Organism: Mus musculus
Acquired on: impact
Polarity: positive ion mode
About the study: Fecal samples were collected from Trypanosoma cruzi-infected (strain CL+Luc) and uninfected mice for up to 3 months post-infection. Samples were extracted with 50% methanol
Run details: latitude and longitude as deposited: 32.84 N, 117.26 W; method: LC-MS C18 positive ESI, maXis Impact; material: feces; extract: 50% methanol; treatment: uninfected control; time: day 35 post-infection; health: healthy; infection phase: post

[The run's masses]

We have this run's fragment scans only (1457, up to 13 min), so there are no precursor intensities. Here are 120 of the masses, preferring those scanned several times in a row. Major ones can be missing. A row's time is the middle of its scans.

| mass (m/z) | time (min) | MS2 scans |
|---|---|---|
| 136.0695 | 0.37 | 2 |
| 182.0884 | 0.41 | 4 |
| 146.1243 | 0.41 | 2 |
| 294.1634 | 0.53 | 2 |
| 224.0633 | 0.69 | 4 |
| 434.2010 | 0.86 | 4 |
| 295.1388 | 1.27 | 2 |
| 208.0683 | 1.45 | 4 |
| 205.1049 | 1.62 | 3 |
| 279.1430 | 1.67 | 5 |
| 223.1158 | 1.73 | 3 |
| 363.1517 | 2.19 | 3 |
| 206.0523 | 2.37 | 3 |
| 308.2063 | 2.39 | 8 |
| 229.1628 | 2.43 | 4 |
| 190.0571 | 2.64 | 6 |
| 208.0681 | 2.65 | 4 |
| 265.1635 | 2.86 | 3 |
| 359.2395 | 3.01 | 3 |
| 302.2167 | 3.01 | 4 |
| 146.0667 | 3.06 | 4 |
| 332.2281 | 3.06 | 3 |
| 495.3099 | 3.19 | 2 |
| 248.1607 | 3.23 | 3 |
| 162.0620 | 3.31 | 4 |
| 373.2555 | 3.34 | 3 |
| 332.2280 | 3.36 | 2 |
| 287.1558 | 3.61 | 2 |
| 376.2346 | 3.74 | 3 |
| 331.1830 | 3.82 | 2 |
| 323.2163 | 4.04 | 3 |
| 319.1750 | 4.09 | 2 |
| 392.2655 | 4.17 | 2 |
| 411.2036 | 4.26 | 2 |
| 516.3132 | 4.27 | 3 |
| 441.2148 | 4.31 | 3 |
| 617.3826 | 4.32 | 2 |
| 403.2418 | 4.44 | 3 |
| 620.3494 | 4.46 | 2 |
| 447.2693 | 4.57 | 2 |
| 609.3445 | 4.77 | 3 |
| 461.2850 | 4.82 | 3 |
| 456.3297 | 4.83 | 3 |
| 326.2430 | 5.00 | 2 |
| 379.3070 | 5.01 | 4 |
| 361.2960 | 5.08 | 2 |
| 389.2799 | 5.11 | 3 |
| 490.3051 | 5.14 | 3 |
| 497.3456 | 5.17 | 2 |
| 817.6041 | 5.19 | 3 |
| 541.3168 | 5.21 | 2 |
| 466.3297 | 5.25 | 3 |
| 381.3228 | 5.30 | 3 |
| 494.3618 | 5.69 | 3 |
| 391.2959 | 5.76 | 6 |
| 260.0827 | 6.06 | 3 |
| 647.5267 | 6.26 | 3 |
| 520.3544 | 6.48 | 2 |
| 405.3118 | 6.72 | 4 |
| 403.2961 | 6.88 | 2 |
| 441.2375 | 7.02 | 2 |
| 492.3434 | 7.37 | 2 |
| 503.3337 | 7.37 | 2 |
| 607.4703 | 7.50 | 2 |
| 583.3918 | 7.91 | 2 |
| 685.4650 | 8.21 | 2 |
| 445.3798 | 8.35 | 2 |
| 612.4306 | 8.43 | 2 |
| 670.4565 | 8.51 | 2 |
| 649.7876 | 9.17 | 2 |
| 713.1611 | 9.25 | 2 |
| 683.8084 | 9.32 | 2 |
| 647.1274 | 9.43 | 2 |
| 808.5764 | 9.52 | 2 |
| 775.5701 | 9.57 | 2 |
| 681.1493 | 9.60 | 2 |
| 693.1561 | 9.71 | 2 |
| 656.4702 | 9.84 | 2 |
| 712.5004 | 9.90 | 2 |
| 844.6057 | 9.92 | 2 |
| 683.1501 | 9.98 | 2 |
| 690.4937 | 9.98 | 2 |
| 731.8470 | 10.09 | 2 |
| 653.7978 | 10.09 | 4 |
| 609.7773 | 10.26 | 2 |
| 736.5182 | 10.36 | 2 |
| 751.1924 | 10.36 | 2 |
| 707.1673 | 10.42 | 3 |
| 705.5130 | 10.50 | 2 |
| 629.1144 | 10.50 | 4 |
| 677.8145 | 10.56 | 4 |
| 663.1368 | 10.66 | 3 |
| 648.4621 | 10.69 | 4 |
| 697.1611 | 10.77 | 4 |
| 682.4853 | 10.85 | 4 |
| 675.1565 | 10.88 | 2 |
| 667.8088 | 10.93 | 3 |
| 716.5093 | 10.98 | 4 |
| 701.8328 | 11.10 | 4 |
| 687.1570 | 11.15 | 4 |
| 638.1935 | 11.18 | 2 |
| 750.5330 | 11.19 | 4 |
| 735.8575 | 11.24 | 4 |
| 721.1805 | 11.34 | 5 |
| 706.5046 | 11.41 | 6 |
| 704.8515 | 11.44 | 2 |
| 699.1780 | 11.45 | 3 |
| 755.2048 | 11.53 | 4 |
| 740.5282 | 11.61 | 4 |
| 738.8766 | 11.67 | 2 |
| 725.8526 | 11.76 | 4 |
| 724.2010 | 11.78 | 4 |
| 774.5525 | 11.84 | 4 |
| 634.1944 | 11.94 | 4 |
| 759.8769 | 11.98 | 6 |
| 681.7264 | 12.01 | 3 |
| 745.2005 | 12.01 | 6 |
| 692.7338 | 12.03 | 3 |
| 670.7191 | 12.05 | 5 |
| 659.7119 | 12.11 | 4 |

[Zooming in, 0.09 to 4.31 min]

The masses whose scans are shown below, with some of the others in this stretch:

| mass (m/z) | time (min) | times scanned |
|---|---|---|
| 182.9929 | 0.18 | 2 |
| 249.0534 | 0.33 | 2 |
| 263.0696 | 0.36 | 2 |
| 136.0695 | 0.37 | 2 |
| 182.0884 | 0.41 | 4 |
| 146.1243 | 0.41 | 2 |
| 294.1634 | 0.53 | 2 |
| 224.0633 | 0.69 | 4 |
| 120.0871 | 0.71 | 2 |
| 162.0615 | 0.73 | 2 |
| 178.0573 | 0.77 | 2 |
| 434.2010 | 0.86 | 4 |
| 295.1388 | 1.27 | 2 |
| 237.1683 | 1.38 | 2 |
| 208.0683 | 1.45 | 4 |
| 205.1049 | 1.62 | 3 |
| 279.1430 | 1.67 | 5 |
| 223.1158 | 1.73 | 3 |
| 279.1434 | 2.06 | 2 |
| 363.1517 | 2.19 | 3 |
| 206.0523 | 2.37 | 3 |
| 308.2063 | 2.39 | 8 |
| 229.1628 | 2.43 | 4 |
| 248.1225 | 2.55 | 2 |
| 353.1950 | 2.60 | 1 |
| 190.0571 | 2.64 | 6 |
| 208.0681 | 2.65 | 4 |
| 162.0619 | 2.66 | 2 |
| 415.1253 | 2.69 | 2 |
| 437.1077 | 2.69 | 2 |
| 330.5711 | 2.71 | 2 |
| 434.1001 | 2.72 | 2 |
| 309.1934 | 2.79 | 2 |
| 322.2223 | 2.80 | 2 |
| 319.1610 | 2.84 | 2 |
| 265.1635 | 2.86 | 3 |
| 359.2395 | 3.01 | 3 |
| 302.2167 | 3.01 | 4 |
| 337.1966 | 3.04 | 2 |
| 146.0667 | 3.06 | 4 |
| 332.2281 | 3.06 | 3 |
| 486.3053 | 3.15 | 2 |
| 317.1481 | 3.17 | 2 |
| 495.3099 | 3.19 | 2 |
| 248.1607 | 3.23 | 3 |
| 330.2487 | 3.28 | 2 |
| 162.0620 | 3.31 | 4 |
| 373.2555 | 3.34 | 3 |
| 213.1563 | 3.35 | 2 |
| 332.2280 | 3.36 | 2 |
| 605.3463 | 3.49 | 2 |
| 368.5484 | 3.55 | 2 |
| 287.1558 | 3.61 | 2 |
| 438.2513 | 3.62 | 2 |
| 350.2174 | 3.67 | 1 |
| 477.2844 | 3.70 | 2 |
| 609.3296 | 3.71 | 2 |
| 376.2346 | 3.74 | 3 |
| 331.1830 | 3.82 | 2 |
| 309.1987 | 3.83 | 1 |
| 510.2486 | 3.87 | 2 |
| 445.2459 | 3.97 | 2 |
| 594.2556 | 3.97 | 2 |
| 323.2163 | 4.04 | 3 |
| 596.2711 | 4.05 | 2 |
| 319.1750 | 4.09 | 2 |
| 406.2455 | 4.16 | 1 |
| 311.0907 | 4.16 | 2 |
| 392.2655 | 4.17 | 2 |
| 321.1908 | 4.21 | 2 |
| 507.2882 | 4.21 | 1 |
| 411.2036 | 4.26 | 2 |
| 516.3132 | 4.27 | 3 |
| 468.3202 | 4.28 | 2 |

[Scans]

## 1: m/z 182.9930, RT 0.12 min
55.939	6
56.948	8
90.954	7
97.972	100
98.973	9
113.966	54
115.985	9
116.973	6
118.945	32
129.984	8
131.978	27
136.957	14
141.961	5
Likely inorganic or metal-containing ion.

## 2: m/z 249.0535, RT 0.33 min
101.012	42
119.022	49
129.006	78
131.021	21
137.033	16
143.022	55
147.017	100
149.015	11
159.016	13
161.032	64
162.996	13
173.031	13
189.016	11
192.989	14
Likely calcium adduct ion: CaC11H14N2Cl+.

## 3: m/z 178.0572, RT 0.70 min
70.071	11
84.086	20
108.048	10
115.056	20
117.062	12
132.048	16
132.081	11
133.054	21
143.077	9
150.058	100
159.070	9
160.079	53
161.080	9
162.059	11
Not annotated.

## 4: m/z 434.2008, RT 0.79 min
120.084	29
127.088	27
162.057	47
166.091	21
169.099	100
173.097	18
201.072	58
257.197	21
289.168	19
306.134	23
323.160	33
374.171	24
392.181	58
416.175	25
By mass alone: 127.088 C6H11N2O+.

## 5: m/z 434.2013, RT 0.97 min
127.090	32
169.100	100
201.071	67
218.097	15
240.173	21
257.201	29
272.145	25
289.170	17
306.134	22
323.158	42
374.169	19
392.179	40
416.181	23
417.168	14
No confident match or formula.

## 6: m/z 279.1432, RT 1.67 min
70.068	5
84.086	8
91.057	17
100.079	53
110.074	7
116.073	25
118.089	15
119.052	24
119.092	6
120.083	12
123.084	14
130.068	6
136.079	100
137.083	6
Ion formula probably C12H23O7+. This spectrum alone may not be enough to confirm it. Some main peaks are unassigned, so the spectrum may be mixed.

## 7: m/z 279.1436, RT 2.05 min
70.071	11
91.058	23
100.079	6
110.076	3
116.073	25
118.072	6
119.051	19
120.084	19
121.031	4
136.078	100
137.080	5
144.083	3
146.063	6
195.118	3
Ion formula probably C12H23O7+. This spectrum alone may not be enough to confirm it. Some main peaks are unassigned, so the spectrum may be mixed.

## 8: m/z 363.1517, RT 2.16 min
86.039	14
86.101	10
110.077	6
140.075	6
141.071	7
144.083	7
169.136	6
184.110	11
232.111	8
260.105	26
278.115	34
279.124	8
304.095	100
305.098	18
By mass alone: 169.136 C9H17N2O+, 141.071 C11H9+.

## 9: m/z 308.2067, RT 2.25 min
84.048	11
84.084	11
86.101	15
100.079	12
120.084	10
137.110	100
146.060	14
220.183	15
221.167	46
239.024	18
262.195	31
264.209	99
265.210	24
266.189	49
By mass alone: 137.110 C8H13N2+.

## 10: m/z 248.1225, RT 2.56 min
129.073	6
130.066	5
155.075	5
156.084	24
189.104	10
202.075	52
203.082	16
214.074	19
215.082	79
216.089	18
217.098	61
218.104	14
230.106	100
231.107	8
Likely metal adduct ion.

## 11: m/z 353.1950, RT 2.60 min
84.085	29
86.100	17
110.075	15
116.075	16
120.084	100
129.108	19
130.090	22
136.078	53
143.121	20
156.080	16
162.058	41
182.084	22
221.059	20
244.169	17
Ion formula probably C17H30NaO6+. This spectrum alone may not be enough to confirm it. Some main peaks are unassigned, so the spectrum may be mixed.

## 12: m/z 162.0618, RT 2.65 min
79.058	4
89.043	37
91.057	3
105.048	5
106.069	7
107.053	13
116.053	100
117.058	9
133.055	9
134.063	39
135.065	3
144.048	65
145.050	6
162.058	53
Ion C6H12NO2S+, likely [M+H]+ of C6H11NO2S; structure open.
Fragment ions:
89.043 = C4H9S+ (C2H3NO2 lost)
106.069 = C4H12NS+ (C2O2 lost)
107.053 = C4H11OS+ (C2HNO lost)
116.053 = C5H10NS+ (CH2O2 lost)
134.063 = C5H12NOS+ (CO lost)
144.048 = C6H10NOS+ (H2O lost)
162.058 = C6H12NO2S+ (precursor)

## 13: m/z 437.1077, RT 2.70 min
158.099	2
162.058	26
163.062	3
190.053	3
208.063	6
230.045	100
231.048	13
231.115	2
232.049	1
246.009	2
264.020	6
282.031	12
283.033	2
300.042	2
Ranked ion formulas (unconfirmed): C16H25N2O8S2+, score 0.08.

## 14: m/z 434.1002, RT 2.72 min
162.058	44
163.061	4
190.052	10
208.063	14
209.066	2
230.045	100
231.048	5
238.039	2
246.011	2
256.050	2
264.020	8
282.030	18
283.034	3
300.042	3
Ranked ion formulas (unconfirmed): C18H22NNaO8P+, score 0.10.

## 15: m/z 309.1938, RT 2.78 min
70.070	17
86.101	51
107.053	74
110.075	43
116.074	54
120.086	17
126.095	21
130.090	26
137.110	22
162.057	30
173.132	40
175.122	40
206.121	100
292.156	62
Ion formula probably C15H25N4O3+. This scan alone may not settle the call. Some main peaks are unassigned, so the spectrum may be mixed.

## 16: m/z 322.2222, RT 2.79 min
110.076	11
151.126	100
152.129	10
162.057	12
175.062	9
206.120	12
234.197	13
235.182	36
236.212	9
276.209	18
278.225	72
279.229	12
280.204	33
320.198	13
No annotation.

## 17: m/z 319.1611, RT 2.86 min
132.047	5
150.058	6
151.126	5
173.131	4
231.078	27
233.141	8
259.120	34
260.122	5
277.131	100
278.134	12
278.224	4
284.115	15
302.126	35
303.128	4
Likely metal adduct ion.

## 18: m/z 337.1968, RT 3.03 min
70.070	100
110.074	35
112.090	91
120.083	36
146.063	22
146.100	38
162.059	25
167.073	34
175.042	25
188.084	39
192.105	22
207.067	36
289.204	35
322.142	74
Likely calcium adduct ion: CaC14H35NO3S+.

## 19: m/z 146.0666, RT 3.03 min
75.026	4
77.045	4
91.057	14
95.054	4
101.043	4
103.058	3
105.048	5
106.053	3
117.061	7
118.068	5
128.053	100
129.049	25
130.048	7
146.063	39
Ion C6H12NOS+, likely [M+H]+ of C6H11NOS; structure open.
Fragment ions:
75.026 = C3H7S+ (C3H5NO lost)
91.057 = C4H11S+ (C2HNO lost)
128.053 = C6H10NS+ (H2O lost)
146.063 = C6H12NOS+ (precursor)

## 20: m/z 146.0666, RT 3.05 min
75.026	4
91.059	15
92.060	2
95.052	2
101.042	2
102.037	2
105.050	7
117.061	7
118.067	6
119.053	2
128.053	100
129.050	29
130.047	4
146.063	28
Ion C6H12NOS+, likely [M+H]+ of C6H11NOS; structure open.
Fragment ions:
75.026 = C3H7S+ (C3H5NO lost)
91.059 = C4H11S+ (C2HNO lost)
128.053 = C6H10NS+ (H2O lost)
146.063 = C6H12NOS+ (precursor)

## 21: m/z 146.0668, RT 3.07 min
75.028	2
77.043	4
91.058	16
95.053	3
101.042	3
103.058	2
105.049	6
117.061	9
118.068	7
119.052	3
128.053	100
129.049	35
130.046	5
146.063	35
Ion C6H12NOS+, likely [M+H]+ of C6H11NOS; structure open.
Fragment ions:
91.058 = C4H11S+ (C2HNO lost)
118.068 = C5H12NS+ (CO lost)
128.053 = C6H10NS+ (H2O lost)
146.063 = C6H12NOS+ (precursor)

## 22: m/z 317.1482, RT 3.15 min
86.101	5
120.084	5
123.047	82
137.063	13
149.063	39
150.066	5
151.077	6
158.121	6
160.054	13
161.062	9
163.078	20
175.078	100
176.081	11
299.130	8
Ion formula probably C15H22N2NaO4+. This ion alone may not settle the call. Some main peaks are unassigned, so the spectrum may be mixed.

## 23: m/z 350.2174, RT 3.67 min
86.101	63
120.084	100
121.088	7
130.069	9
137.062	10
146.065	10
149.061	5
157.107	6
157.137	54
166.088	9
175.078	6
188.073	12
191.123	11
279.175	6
Ion formula probably C20H32NO2S+. This scan alone may not settle the call.
Fragment ions:
120.084 = C5H14NS+
130.069 = C6H12NS+
137.062 = C8H9O2+
146.065 = C6H12NOS+
149.061 = C9H9O2+
157.107 = C9H17S+ (C11H15NO2 lost)
166.088 = C9H12NO2+ (C11H20S lost)
175.078 = C11H11O2+ (C9H21NS lost)
188.073 = C11H10NO2+

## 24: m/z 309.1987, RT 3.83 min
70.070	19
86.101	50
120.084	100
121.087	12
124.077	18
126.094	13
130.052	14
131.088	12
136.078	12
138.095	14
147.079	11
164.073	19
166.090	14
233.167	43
By mass alone: 126.094 C7H12NO+.

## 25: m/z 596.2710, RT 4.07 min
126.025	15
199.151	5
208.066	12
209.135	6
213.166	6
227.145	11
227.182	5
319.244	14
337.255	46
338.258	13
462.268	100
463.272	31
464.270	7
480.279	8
Ranked ion formulas (unconfirmed): C33H42NO7S+, score 0.12.

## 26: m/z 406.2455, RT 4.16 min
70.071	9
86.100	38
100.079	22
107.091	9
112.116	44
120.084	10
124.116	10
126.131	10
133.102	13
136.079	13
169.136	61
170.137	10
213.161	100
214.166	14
By mass alone: 169.136 C9H17N2O+, 133.102 C10H13+.

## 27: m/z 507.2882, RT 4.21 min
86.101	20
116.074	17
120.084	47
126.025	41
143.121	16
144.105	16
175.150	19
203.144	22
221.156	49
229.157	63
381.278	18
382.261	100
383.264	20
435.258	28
Unassigned.

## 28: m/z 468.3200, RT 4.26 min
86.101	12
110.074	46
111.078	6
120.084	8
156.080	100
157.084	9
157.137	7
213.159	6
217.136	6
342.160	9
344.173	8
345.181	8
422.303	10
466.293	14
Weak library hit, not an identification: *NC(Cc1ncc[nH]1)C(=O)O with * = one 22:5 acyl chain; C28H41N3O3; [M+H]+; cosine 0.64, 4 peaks.

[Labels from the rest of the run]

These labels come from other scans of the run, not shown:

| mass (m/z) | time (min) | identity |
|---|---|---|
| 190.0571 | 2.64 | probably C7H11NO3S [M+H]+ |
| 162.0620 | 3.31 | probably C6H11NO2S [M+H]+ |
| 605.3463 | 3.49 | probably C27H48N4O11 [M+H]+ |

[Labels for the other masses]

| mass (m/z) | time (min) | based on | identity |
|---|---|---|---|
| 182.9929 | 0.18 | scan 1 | probably an inorganic or metal-containing ion |
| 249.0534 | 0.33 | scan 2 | probably a calcium adduct ion |
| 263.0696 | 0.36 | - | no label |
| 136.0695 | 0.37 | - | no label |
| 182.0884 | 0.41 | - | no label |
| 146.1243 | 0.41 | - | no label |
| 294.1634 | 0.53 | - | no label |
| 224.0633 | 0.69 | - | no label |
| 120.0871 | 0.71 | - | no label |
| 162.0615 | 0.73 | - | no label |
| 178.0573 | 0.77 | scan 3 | no label |
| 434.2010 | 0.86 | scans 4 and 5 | no label |
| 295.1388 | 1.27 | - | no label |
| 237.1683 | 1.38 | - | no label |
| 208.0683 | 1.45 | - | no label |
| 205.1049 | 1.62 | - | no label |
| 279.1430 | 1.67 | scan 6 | tentatively C12H23O7+ (the spectrum may be mixed) |
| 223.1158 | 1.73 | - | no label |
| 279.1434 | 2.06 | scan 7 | tentatively C12H23O7+ (the spectrum may be mixed) |
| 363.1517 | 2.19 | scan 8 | no label |
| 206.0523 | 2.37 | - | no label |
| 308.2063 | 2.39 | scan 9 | no label |
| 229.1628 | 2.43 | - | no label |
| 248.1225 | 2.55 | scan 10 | probably a metal adduct ion |
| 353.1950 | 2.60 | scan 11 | tentatively C17H30NaO6+ (the spectrum may be mixed) |
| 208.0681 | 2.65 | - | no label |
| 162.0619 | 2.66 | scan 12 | probably C6H11NO2S [M+H]+ |
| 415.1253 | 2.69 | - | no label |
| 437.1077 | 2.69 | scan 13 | no label |
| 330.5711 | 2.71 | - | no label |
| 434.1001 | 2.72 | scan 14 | no label |
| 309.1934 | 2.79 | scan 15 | tentatively C15H25N4O3+ (the spectrum may be mixed) |
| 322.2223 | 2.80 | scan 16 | no label |
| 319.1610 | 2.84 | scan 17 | probably a metal adduct ion |
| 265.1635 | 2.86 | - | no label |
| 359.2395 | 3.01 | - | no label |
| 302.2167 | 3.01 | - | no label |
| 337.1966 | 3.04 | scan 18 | probably a calcium adduct ion |
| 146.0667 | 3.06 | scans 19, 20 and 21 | probably C6H11NOS [M+H]+ |
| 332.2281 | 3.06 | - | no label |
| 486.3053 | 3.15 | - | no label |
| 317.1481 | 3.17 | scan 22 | tentatively C15H22N2NaO4+ (the spectrum may be mixed) |
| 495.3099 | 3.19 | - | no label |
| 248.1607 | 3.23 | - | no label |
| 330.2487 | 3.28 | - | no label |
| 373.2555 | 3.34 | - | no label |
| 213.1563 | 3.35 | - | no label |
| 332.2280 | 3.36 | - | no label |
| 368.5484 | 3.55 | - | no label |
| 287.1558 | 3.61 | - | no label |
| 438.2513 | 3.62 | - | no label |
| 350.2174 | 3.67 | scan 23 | tentatively C20H32NO2S+ |
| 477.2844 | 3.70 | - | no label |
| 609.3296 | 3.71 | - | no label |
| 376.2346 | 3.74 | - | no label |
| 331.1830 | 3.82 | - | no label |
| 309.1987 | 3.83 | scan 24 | no label |
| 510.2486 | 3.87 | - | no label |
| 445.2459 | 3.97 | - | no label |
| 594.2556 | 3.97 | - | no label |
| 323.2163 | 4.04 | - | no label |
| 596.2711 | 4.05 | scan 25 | no label |
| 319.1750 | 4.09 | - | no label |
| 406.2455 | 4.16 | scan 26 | no label |
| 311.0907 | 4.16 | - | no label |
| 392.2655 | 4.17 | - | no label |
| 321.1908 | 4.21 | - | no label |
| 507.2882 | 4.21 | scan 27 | no label |
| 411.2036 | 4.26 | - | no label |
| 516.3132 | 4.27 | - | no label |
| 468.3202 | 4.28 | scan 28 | no label |